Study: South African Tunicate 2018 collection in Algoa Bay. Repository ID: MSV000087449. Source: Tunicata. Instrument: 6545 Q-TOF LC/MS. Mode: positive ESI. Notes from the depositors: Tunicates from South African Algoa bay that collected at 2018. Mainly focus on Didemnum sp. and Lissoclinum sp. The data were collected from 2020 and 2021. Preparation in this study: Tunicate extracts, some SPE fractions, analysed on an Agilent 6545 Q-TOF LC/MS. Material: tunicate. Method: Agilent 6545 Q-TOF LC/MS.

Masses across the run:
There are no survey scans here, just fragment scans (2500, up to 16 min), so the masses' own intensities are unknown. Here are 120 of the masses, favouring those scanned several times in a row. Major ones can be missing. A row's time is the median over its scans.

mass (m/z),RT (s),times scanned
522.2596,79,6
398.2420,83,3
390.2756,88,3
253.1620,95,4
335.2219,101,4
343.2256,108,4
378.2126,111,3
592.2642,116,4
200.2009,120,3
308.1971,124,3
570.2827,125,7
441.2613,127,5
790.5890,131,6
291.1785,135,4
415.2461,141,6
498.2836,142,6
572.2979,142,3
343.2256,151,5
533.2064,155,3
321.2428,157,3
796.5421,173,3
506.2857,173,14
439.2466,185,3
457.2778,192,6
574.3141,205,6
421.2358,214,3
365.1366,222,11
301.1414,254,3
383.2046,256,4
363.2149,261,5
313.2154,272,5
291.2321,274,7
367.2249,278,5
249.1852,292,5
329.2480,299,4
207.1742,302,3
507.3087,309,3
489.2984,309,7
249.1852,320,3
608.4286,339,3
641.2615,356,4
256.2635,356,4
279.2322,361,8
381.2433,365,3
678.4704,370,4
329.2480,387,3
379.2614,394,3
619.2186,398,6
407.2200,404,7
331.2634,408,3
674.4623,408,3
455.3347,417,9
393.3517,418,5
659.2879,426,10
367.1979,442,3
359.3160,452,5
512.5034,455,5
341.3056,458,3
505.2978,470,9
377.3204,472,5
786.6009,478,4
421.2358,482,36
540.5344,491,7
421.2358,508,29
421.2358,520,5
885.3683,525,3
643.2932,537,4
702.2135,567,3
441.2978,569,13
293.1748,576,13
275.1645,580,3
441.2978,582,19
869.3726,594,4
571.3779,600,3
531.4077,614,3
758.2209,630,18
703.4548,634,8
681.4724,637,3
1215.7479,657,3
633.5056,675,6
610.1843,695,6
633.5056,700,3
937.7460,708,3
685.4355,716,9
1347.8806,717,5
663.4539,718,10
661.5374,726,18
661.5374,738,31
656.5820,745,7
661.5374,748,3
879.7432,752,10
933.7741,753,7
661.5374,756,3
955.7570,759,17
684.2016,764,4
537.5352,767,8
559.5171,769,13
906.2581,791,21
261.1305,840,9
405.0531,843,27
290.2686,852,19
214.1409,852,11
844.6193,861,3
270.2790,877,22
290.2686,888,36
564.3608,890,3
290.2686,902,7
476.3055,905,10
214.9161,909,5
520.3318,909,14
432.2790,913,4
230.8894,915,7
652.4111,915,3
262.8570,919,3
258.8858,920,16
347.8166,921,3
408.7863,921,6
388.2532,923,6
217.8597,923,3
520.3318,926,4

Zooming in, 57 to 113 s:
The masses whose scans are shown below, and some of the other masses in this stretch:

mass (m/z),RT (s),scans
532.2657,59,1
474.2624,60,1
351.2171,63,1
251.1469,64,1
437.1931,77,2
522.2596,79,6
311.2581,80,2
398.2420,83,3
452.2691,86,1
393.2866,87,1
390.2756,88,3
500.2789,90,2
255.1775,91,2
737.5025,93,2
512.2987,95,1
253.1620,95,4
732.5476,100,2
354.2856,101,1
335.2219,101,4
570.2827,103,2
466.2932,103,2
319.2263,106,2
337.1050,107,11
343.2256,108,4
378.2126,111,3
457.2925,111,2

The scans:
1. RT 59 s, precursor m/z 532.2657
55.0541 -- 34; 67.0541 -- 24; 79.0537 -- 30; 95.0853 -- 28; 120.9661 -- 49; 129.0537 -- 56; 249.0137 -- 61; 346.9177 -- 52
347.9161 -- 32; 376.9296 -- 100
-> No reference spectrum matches. No formula scored well. Small ions: 95.0853 C7H11+, 79.0537 C6H7+, 67.0541 C5H7+, 55.0541 C4H7+.

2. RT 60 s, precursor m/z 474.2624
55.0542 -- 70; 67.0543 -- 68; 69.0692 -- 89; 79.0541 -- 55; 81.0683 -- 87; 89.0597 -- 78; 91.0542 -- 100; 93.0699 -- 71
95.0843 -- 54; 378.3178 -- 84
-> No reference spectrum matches. No formula scored well. Small ions: 93.0699 C7H9+, 91.0542 C7H7+, 89.0597 C4H9O2+, 79.0541 C6H7+, 69.0692 C5H9+, 67.0543 C5H7+, 55.0542 C4H7+.

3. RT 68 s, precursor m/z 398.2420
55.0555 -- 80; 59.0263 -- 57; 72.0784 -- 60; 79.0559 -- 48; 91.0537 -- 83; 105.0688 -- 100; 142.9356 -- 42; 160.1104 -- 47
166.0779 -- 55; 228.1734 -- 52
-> Tentative composition C21H33N3NaO3+. This ion alone may not settle the call.

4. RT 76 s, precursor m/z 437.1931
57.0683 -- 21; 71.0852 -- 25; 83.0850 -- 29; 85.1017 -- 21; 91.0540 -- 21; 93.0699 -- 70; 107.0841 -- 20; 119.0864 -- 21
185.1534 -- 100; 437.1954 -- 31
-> Tentative composition C24H30NaO6+.
Peak formulas, by exact mass: 437.1954 = C24H30NaO6+ (precursor); 185.1534 = C11H21O2+; 119.0864 = C9H11+; 93.0699 = C7H9+; 91.0540 = C7H7+; 85.1017 = C6H13+; 83.0850 = C6H11+; 71.0852 = C5H11+

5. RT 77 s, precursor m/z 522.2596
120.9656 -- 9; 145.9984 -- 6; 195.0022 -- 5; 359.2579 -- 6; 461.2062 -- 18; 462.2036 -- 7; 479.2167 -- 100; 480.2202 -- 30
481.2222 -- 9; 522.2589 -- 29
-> Tentatively the lipid LPE 20:5 (C25H42NO7P, [M+Na]+).
Peak formulas, by exact mass: 522.2589 = C25H42NNaO7P+ (precursor); 479.2167 = C23H37NaO7P+; 462.2036 = C22H34NNaO6P+; 461.2062 = C23H35NaO6P+; 359.2579 = C23H35O3+; 195.0022 = C3H9NaO6P+; 145.9984 = C2H6NNaO3P+

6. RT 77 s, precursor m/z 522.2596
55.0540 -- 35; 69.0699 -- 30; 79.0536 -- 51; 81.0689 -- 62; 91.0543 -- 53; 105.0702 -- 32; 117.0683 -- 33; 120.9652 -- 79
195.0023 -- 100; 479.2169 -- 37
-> Tentative composition C25H42NNaO7P+. This ion alone may not settle the call.
Peak formulas, by exact mass: 479.2169 = C23H37NaO7P+; 195.0023 = C3H9NaO6P+; 105.0702 = C8H9+; 91.0543 = C7H7+; 81.0689 = C6H9+; 79.0536 = C6H7+; 69.0699 = C5H9+; 55.0540 = C4H7+

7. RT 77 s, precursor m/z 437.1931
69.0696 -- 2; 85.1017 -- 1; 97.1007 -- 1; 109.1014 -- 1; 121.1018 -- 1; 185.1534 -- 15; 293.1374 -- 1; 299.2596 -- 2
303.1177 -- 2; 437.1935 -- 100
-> Tentative composition C24H30NaO6+.
Peak formulas, by exact mass: 437.1935 = C24H30NaO6+ (precursor); 185.1534 = C11H21O2+; 121.1018 = C9H13+; 109.1014 = C8H13+; 97.1007 = C7H13+; 85.1017 = C6H13+; 69.0696 = C5H9+

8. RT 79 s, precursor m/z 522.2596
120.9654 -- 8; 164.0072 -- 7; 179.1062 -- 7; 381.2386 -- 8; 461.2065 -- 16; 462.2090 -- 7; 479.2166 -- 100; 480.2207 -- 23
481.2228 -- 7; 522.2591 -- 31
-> Tentatively the lipid LPE 20:5 (C25H42NO7P, [M+Na]+).
Peak formulas, by exact mass: 522.2591 = C25H42NNaO7P+ (precursor); 479.2166 = C23H37NaO7P+; 461.2065 = C23H35NaO6P+; 381.2386 = C23H34NaO3+; 179.1062 = C11H15O2+; 164.0072 = C2H8NNaO4P+

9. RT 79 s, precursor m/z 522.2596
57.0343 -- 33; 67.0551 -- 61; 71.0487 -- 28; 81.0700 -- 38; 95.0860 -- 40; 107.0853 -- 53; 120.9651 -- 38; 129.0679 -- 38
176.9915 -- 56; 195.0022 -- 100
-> Tentatively the lipid LPE 20:5 (C25H42NO7P, [M+Na]+). A better scan would help confirm this.
Peak formulas, by exact mass: 195.0022 = C3H9NaO6P+; 176.9915 = C3H7NaO5P+; 107.0853 = C8H11+; 95.0860 = C7H11+; 81.0700 = C6H9+; 71.0487 = C4H7O+; 67.0551 = C5H7+; 57.0343 = C3H5O+

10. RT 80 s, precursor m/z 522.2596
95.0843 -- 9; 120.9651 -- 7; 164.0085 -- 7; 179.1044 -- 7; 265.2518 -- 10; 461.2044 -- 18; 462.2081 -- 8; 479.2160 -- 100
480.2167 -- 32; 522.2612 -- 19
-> Tentative composition C25H42NNaO7P+.
Peak formulas, by exact mass: 522.2612 = C25H42NNaO7P+ (precursor); 479.2160 = C23H37NaO7P+; 461.2044 = C23H35NaO6P+; 265.2518 = C18H33O+; 179.1044 = C9H16NaO2+; 164.0085 = C2H8NNaO4P+

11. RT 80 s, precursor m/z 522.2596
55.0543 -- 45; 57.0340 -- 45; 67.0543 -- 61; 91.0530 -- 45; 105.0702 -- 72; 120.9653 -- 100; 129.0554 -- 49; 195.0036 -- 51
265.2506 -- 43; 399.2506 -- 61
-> Tentative composition C25H42NNaO7P+. A better scan would help confirm this.
Peak formulas, by exact mass: 265.2506 = C16H34NaO+; 195.0036 = C3H9NaO6P+; 129.0554 = C6H9O3+; 105.0702 = C8H9+; 67.0543 = C5H7+; 57.0340 = C3H5O+; 55.0543 = C4H7+

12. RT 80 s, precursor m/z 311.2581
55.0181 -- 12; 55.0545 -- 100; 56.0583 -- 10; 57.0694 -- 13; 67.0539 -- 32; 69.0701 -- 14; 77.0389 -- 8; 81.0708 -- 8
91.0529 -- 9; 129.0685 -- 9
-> C19H35O3+; most likely C19H34O3 as [M+H]+. No structure assigned.
Peak formulas, by exact mass: 81.0708 = C6H9+; 77.0389 = C6H5+; 69.0701 = C5H9+; 67.0539 = C5H7+; 57.0694 = C4H9+; 55.0545 = C4H7+; 55.0181 = C3H3O+

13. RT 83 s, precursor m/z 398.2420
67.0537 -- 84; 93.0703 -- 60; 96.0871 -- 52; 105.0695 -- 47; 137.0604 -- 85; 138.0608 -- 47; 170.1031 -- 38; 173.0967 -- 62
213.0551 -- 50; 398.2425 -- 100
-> Tentative composition C21H33N3NaO3+. This ion alone may not settle the call.
Peak formulas, by exact mass: 398.2425 = C21H33N3NaO3+ (precursor); 213.0551 = C13H9O3+; 173.0967 = C12H13O+; 137.0604 = C8H9O2+; 105.0695 = C8H9+; 93.0703 = C7H9+; 67.0537 = C5H7+

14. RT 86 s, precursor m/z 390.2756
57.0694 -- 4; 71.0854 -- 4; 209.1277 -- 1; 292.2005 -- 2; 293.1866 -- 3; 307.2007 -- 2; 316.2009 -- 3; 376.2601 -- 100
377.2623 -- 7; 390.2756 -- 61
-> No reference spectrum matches. Formula candidates: C22H36N3O3+, score 0.81. If right, neutral C22H35N3O3, [M+H]+. If C22H36N3O3+: peaks explained: 376.2601 C21H34N3O3+, 71.0854 C5H11+, 57.0694 C4H9+.

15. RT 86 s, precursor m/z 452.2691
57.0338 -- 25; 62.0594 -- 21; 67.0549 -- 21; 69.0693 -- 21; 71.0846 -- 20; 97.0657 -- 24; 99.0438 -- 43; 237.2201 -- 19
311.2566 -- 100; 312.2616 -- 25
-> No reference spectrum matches. Formula candidates: C21H42NO7S+, score 0.08. Small ions: 71.0846 C5H11+, 69.0693 C5H9+, 67.0549 C5H7+, 62.0594 C2H8NO+, 57.0338 C3H5O+.

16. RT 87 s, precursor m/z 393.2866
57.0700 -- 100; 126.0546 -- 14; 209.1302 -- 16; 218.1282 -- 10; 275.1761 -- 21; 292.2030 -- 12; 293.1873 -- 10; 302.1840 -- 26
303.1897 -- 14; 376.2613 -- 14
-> [M+NH4]+ of C21H33N3O3; best candidate, uncertain: CC(C)(C)C(=O)Nc1cc(NC(=O)C(C)(C)C)cc(NC(=O)C(C)(C)C)c1.
Peak formulas, by exact mass: 376.2613 = C21H34N3O3+; 293.1873 = C16H25N2O3+; 275.1761 = C16H23N2O2+; 218.1282 = C12H16N3O+; 126.0546 = C6H8NO2+; 57.0700 = C4H9+
Ranked candidates for C21H33N3O3 [M+NH4]+: 68% CC(C)(C)C(=O)Nc1cc(NC(=O)C(C)(C)C)cc(NC(=O)C(C)(C)C)c1; 4% CC(C)(C)C(=O)Nc1cccc(NC(=O)C(C)(C)C)c1NC(=O)C(C)(C)C; 28% something else

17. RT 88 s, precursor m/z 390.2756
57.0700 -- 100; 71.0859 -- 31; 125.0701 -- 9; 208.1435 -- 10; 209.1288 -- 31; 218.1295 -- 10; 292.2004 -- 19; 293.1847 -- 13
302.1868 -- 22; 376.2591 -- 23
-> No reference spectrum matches. Formula candidates: C22H36N3O3+, score 0.64. If right, neutral C22H35N3O3, [M+H]+. If C22H36N3O3+: assigned ions: 376.2591 C21H34N3O3+, 302.1868 C17H24N3O2+, 293.1847 C16H25N2O3+, 292.2004 C16H26N3O2+, 218.1295 C12H16N3O+, 209.1288 C11H17N2O2+, 208.1435 C11H18N3O+, 125.0701 C6H9N2O+, 71.0859 C5H11+, 57.0700 C4H9+.

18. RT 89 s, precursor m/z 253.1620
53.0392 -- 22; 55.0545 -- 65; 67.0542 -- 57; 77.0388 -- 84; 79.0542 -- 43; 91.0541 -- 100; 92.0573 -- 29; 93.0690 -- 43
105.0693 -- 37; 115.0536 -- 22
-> Ion formula C15H25OS+; adduct and structure open. A better scan would help confirm this.
Peak formulas, by exact mass: 115.0536 = C9H7+; 105.0693 = C8H9+; 93.0690 = C7H9+; 91.0541 = C7H7+; 79.0542 = C6H7+; 77.0388 = C6H5+; 67.0542 = C5H7+; 55.0545 = C4H7+; 53.0392 = C4H5+

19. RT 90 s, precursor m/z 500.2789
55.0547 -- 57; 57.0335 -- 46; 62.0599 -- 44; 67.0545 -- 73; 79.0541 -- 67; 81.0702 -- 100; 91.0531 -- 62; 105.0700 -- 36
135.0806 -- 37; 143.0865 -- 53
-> Tentative composition C25H43NO7P+. A better scan would help confirm this.
Peak formulas, by exact mass: 135.0806 = C9H11O+; 105.0700 = C8H9+; 81.0702 = C6H9+; 79.0541 = C6H7+; 67.0545 = C5H7+; 62.0599 = C2H8NO+; 57.0335 = C3H5O+; 55.0547 = C4H7+

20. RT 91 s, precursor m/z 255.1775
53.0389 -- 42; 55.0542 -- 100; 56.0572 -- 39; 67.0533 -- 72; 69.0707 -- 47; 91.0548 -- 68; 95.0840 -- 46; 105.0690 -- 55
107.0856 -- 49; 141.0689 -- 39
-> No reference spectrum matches. No formula scored well. Small ions: 107.0856 C8H11+, 69.0707 C5H9+, 67.0533 C5H7+, 55.0542 C4H7+, 53.0389 C4H5+.

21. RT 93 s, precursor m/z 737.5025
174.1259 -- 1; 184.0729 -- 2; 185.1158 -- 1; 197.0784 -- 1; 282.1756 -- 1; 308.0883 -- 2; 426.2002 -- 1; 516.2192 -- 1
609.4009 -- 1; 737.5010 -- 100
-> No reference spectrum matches. No formula scored well.

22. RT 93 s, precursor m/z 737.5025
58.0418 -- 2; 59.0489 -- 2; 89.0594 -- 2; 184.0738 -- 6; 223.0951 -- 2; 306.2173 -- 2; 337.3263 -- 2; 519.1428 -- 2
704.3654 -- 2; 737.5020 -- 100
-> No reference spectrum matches. No formula scored well. Small ions: 89.0594 C4H9O2+, 59.0489 C3H7O+.

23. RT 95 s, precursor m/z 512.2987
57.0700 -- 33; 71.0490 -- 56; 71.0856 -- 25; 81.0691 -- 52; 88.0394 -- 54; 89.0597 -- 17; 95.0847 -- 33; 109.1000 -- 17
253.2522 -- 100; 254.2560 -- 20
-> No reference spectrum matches. Formula candidates: C23H47NO9P+, score 0.38; C28H43NNaO6+, score 0.10. Small ions: 95.0847 C7H11+, 89.0597 C4H9O2+, 88.0394 C3H6NO2+, 81.0691 C6H9+, 71.0856 C5H11+, 57.0700 C4H9+.

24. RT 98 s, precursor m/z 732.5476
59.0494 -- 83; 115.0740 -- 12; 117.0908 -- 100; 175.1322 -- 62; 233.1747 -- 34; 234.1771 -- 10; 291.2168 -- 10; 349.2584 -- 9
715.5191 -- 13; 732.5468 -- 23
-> C36H74O13, seen as [M+NH4]+; assigned to PPG (12), CC(O)COC(C)COC(C)COC(C)COC(C)COC(C)COC(C)COC(C)COC(C)COC(C)COC(C)COC(C)CO. Class: Organooxygen compounds.
Peak formulas, by exact mass: 732.5468 = C36H78NO13+ (precursor); 715.5191 = C36H75O13+; 349.2584 = C18H37O6+; 291.2168 = C15H31O5+; 233.1747 = C12H25O4+; 175.1322 = C9H19O3+; 117.0908 = C6H13O2+; 59.0494 = C3H7O+
Ranked candidates for C36H74O13 [M+NH4]+: 90% PPG (12), CC(O)COC(C)COC(C)COC(C)COC(C)COC(C)COC(C)COC(C)COC(C)COC(C)COC(C)COC(C)CO; 10% something else

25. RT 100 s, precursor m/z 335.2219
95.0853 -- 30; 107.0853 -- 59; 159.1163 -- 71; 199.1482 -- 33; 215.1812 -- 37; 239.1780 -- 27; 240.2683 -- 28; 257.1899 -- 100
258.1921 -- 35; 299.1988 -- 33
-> Ion formula C20H31O4+; adduct and structure open.
Peak formulas, by exact mass: 299.1988 = C20H27O2+; 257.1899 = C18H25O+; 239.1780 = C18H23+; 199.1482 = C15H19+; 159.1163 = C12H15+; 107.0853 = C8H11+; 95.0853 = C7H11+
Ranked candidates for C20H30O4 [M+H]+: 6% COC(=O)C1(C)CCCC2(C)C1CCC13CC(O)(CCC12)CC3=O; 5% COC(=O)C1(C)CCCC2(C)C3CC4C(=O)CC3(CCC12)CC4O; 5% COC(=O)C1(C)CCCC2(C)C1CCC13CC(CCC21)C(=O)C3O; 84% something else

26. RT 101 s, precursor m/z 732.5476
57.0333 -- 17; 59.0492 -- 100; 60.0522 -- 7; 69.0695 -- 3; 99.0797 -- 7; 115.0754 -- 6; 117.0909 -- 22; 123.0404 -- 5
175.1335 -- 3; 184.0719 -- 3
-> C36H74O13, seen as [M+NH4]+; assigned to PPG (12), CC(O)COC(C)COC(C)COC(C)COC(C)COC(C)COC(C)COC(C)COC(C)COC(C)COC(C)COC(C)CO.
Peak formulas, by exact mass: 117.0909 = C6H13O2+; 115.0754 = C6H11O2+; 99.0797 = C6H11O+; 59.0492 = C3H7O+; 57.0333 = C3H5O+
Ranked candidates for C36H74O13 [M+NH4]+: 92% PPG (12), CC(O)COC(C)COC(C)COC(C)COC(C)COC(C)COC(C)COC(C)COC(C)COC(C)COC(C)COC(C)CO; 8% something else

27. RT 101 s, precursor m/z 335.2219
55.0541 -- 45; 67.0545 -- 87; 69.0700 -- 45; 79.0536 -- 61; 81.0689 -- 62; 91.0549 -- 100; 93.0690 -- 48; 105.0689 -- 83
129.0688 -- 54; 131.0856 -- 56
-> Ion formula C20H31O4+; adduct and structure open.
Peak formulas, by exact mass: 131.0856 = C10H11+; 105.0689 = C8H9+; 93.0690 = C7H9+; 91.0549 = C7H7+; 81.0689 = C6H9+; 79.0536 = C6H7+; 69.0700 = C5H9+; 67.0545 = C5H7+; 55.0541 = C4H7+

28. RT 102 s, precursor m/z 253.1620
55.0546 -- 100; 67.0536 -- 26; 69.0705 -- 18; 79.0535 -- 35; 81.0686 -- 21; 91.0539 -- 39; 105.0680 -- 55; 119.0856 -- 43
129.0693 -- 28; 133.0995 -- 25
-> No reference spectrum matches. No formula scored well. Small ions: 119.0856 C9H11+, 91.0539 C7H7+, 79.0535 C6H7+, 69.0705 C5H9+, 67.0536 C5H7+, 55.0546 C4H7+.

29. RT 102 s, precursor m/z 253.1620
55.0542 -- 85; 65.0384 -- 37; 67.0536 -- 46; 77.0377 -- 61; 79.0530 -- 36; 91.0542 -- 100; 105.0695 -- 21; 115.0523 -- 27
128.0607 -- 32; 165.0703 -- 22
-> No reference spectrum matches. No formula scored well. Small ions: 105.0695 C8H9+, 91.0542 C7H7+, 77.0377 C6H5+, 67.0536 C5H7+, 65.0384 C5H5+, 55.0542 C4H7+.

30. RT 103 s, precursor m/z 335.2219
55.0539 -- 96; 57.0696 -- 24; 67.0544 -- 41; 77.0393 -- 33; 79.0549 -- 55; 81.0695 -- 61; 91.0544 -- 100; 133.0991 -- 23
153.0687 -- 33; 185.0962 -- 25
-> Ion formula C20H31O4+; adduct and structure open.
Peak formulas, by exact mass: 91.0544 = C7H7+; 81.0695 = C6H9+; 79.0549 = C6H7+; 77.0393 = C6H5+; 67.0544 = C5H7+; 57.0696 = C4H9+; 55.0539 = C4H7+

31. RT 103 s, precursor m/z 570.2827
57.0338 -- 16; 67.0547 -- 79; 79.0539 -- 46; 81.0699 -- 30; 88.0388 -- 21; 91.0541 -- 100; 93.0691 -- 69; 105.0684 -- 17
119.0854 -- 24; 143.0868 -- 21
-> C28H45NO9P+; most likely C28H44NO9P as [M+H]+. No structure assigned. A better scan would help confirm this.
Peak formulas, by exact mass: 119.0854 = C9H11+; 93.0691 = C7H9+; 91.0541 = C7H7+; 88.0388 = C3H6NO2+; 81.0699 = C6H9+; 79.0539 = C6H7+; 67.0547 = C5H7+; 57.0338 = C3H5O+

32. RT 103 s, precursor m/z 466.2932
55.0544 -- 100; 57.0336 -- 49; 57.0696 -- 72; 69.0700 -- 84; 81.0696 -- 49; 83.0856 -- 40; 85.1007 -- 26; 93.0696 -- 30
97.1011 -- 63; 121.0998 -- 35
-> Ion formula C22H45NO7P+; adduct and structure open.
Peak formulas, by exact mass: 97.1011 = C7H13+; 93.0696 = C7H9+; 85.1007 = C6H13+; 83.0856 = C6H11+; 81.0696 = C6H9+; 69.0700 = C5H9+; 57.0696 = C4H9+; 57.0336 = C3H5O+; 55.0544 = C4H7+

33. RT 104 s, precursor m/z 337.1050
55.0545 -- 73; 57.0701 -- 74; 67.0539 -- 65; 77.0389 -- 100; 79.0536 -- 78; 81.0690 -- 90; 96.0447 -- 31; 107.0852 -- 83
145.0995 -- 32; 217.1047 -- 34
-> Tentative composition C18H18NaO5+.
Peak formulas, by exact mass: 107.0852 = C8H11+; 81.0690 = C6H9+; 79.0536 = C6H7+; 77.0389 = C6H5+; 67.0539 = C5H7+; 57.0701 = C4H9+; 55.0545 = C4H7+

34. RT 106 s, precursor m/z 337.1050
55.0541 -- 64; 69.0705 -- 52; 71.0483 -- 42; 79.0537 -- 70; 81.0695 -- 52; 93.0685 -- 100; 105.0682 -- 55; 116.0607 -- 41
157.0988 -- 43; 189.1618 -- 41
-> Tentative composition C18H18NaO5+. A better scan would help confirm this.

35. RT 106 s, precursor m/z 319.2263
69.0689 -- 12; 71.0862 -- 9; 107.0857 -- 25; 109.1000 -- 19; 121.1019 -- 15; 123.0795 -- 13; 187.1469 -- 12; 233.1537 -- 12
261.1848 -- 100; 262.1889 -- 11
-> C20H31O3+; most likely C20H30O3 as [M+H]+. No structure assigned.
Peak formulas, by exact mass: 261.1848 = C17H25O2+; 233.1537 = C15H21O2+; 123.0795 = C8H11O+; 121.1019 = C9H13+; 107.0857 = C8H11+; 71.0862 = C5H11+; 69.0689 = C5H9+
Ranked candidates for C20H30O3 [M+H]+: 7% C=C1CCC2C(C)(CO)CCCC2(C)C1CCC1=CCOC1=O; 4% CC1(C)OCC2(C)C(CCC3(C)C4=CC(=O)CCC4CCC32)O1; 89% something else

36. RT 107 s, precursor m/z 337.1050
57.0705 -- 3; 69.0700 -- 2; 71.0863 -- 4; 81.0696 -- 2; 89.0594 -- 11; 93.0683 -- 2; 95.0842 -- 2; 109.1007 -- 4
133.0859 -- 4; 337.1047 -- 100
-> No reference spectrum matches. No formula scored well. Small ions: 133.0859 C6H13O3+, 109.1007 C8H13+, 89.0594 C4H9O2+, 81.0696 C6H9+, 71.0863 C5H11+, 69.0700 C5H9+, 57.0705 C4H9+.

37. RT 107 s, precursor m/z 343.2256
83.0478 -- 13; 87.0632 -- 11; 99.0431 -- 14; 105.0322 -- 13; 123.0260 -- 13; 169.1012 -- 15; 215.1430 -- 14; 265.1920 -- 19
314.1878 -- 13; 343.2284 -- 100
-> Ion formula C22H31O3+; adduct and structure open. A better scan would help confirm this.

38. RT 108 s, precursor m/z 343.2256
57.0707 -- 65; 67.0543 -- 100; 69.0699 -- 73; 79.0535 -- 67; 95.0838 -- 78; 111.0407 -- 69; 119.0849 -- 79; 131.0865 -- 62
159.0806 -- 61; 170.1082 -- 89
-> Tentative composition C22H31O3+.

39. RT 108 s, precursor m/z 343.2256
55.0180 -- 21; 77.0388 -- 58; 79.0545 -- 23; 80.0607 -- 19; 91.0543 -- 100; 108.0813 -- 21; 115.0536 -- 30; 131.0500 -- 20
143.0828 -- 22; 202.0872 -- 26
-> Ion formula C22H31O3+; adduct and structure open. A better scan would help confirm this.
Peak formulas, by exact mass: 131.0500 = C9H7O+; 115.0536 = C9H7+; 91.0543 = C7H7+; 79.0545 = C6H7+; 77.0388 = C6H5+; 55.0180 = C3H3O+
Ranked candidates for C22H30O3 [M+H]+: 22% siccanin, Cc1cc(O)c2c(c1)OC1(C)CCC3C(C)(C)CCCC34COC2C14; 9% CC(C)=CCCC(C)=CC(=O)CC(C)=CCc1cc(O)cc(C)c1O; 4% Daurichromene d, CC(=CCCC(C)=CCCC1(C)C=Cc2c(O)cc(C)cc2O1)CO; 65% something else

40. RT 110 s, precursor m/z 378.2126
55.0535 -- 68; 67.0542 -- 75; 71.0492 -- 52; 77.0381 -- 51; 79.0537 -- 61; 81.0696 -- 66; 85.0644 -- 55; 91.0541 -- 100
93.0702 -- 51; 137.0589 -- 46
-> Tentative composition C17H32NO8+. A better scan would help confirm this.
Peak formulas, by exact mass: 137.0589 = C8H9O2+; 93.0702 = C7H9+; 91.0541 = C7H7+; 85.0644 = C5H9O+; 81.0696 = C6H9+; 79.0537 = C6H7+; 77.0381 = C6H5+; 71.0492 = C4H7O+; 67.0542 = C5H7+; 55.0535 = C4H7+
Ranked candidates for C17H28O8 [M+NH4]+: 10% C(OCC(COCC1CO1)(COCC1CO1)COCC1CO1)C1CO1; 90% something else

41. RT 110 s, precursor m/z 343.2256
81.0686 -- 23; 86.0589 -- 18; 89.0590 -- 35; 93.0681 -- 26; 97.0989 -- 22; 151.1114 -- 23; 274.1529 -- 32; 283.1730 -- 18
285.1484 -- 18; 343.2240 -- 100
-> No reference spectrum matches. No formula scored well. Small ions: 89.0590 C4H9O2+.

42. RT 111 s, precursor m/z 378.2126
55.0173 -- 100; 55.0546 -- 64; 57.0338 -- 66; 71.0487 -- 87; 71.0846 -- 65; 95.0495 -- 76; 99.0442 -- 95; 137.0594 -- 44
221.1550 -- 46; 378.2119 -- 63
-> Tentative composition C17H32NO8+. A better scan would help confirm this.
Peak formulas, by exact mass: 378.2119 = C17H32NO8+ (precursor); 137.0594 = C8H9O2+; 99.0442 = C5H7O2+; 95.0495 = C6H7O+; 71.0846 = C5H11+; 71.0487 = C4H7O+; 57.0338 = C3H5O+; 55.0546 = C4H7+; 55.0173 = C3H3O+

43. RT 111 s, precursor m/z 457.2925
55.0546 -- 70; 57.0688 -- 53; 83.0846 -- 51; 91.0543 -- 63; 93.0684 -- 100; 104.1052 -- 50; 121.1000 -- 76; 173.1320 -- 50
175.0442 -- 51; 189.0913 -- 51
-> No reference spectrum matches. No formula scored well. Small ions: 173.1320 C13H17+, 91.0543 C7H7+, 83.0846 C6H11+, 55.0546 C4H7+.

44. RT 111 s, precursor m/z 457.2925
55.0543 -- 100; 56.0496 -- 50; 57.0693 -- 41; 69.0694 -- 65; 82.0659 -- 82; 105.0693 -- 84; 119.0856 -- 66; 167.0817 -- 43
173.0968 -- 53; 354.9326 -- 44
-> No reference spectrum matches. No formula scored well. Small ions: 119.0856 C9H11+, 105.0693 C8H9+, 82.0659 C5H8N+, 69.0694 C5H9+, 57.0693 C4H9+, 56.0496 C3H6N+, 55.0543 C4H7+.

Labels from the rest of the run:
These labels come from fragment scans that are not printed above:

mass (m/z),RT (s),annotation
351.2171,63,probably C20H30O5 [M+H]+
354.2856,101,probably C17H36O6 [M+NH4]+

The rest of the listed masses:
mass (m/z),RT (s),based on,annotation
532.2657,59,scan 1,unassigned
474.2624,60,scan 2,unassigned
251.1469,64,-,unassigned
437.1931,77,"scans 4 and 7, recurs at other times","tentatively C24H30NaO6+ (perhaps background, or a peak's tail)"
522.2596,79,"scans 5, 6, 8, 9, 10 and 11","tentatively LPE 20:5, C25H42NO7P [M+Na]+"
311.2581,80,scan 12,probably C19H34O3 [M+H]+
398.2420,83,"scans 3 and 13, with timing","probably [M+Na]+ of the molecule that gives 393.2866 (C21H33N3O3), usually a lab contaminant"
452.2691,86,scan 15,unassigned
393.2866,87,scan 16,"tentatively CC(C)(C)C(=O)Nc1cc(NC(=O)C(C)(C)C)cc(NC(=O)C(C)(C)C)c1, C21H33N3O3 [M+NH4]+, usually a lab contaminant"
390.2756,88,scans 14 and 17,unassigned
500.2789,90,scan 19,tentatively C25H43NO7P+
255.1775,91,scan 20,unassigned
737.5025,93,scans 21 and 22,unassigned
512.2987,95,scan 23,unassigned
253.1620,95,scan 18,probably C15H25OS+
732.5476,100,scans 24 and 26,"PPG (12), C36H74O13 [M+NH4]+, usually a lab contaminant"
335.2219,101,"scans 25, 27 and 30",C20H31O4+
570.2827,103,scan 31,probably C28H44NO9P [M+H]+
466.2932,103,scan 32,C22H45NO7P+
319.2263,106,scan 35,probably C20H30O3 [M+H]+
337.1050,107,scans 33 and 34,tentatively C18H18NaO5+
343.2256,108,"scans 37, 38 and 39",probably C22H31O3+
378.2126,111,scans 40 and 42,tentatively C17H32NO8+
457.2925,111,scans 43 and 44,unassigned

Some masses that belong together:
- At 87 s, 2 masses probably come from one molecule, tentatively CC(C)(C)C(=O)Nc1cc(NC(=O)C(C)(C)C)cc(NC(=O)C(C)(C)C)c1 (C21H33N3O3), usually a lab contaminant: 393.2866 [M+NH4]+ and 398.2420 [M+Na]+.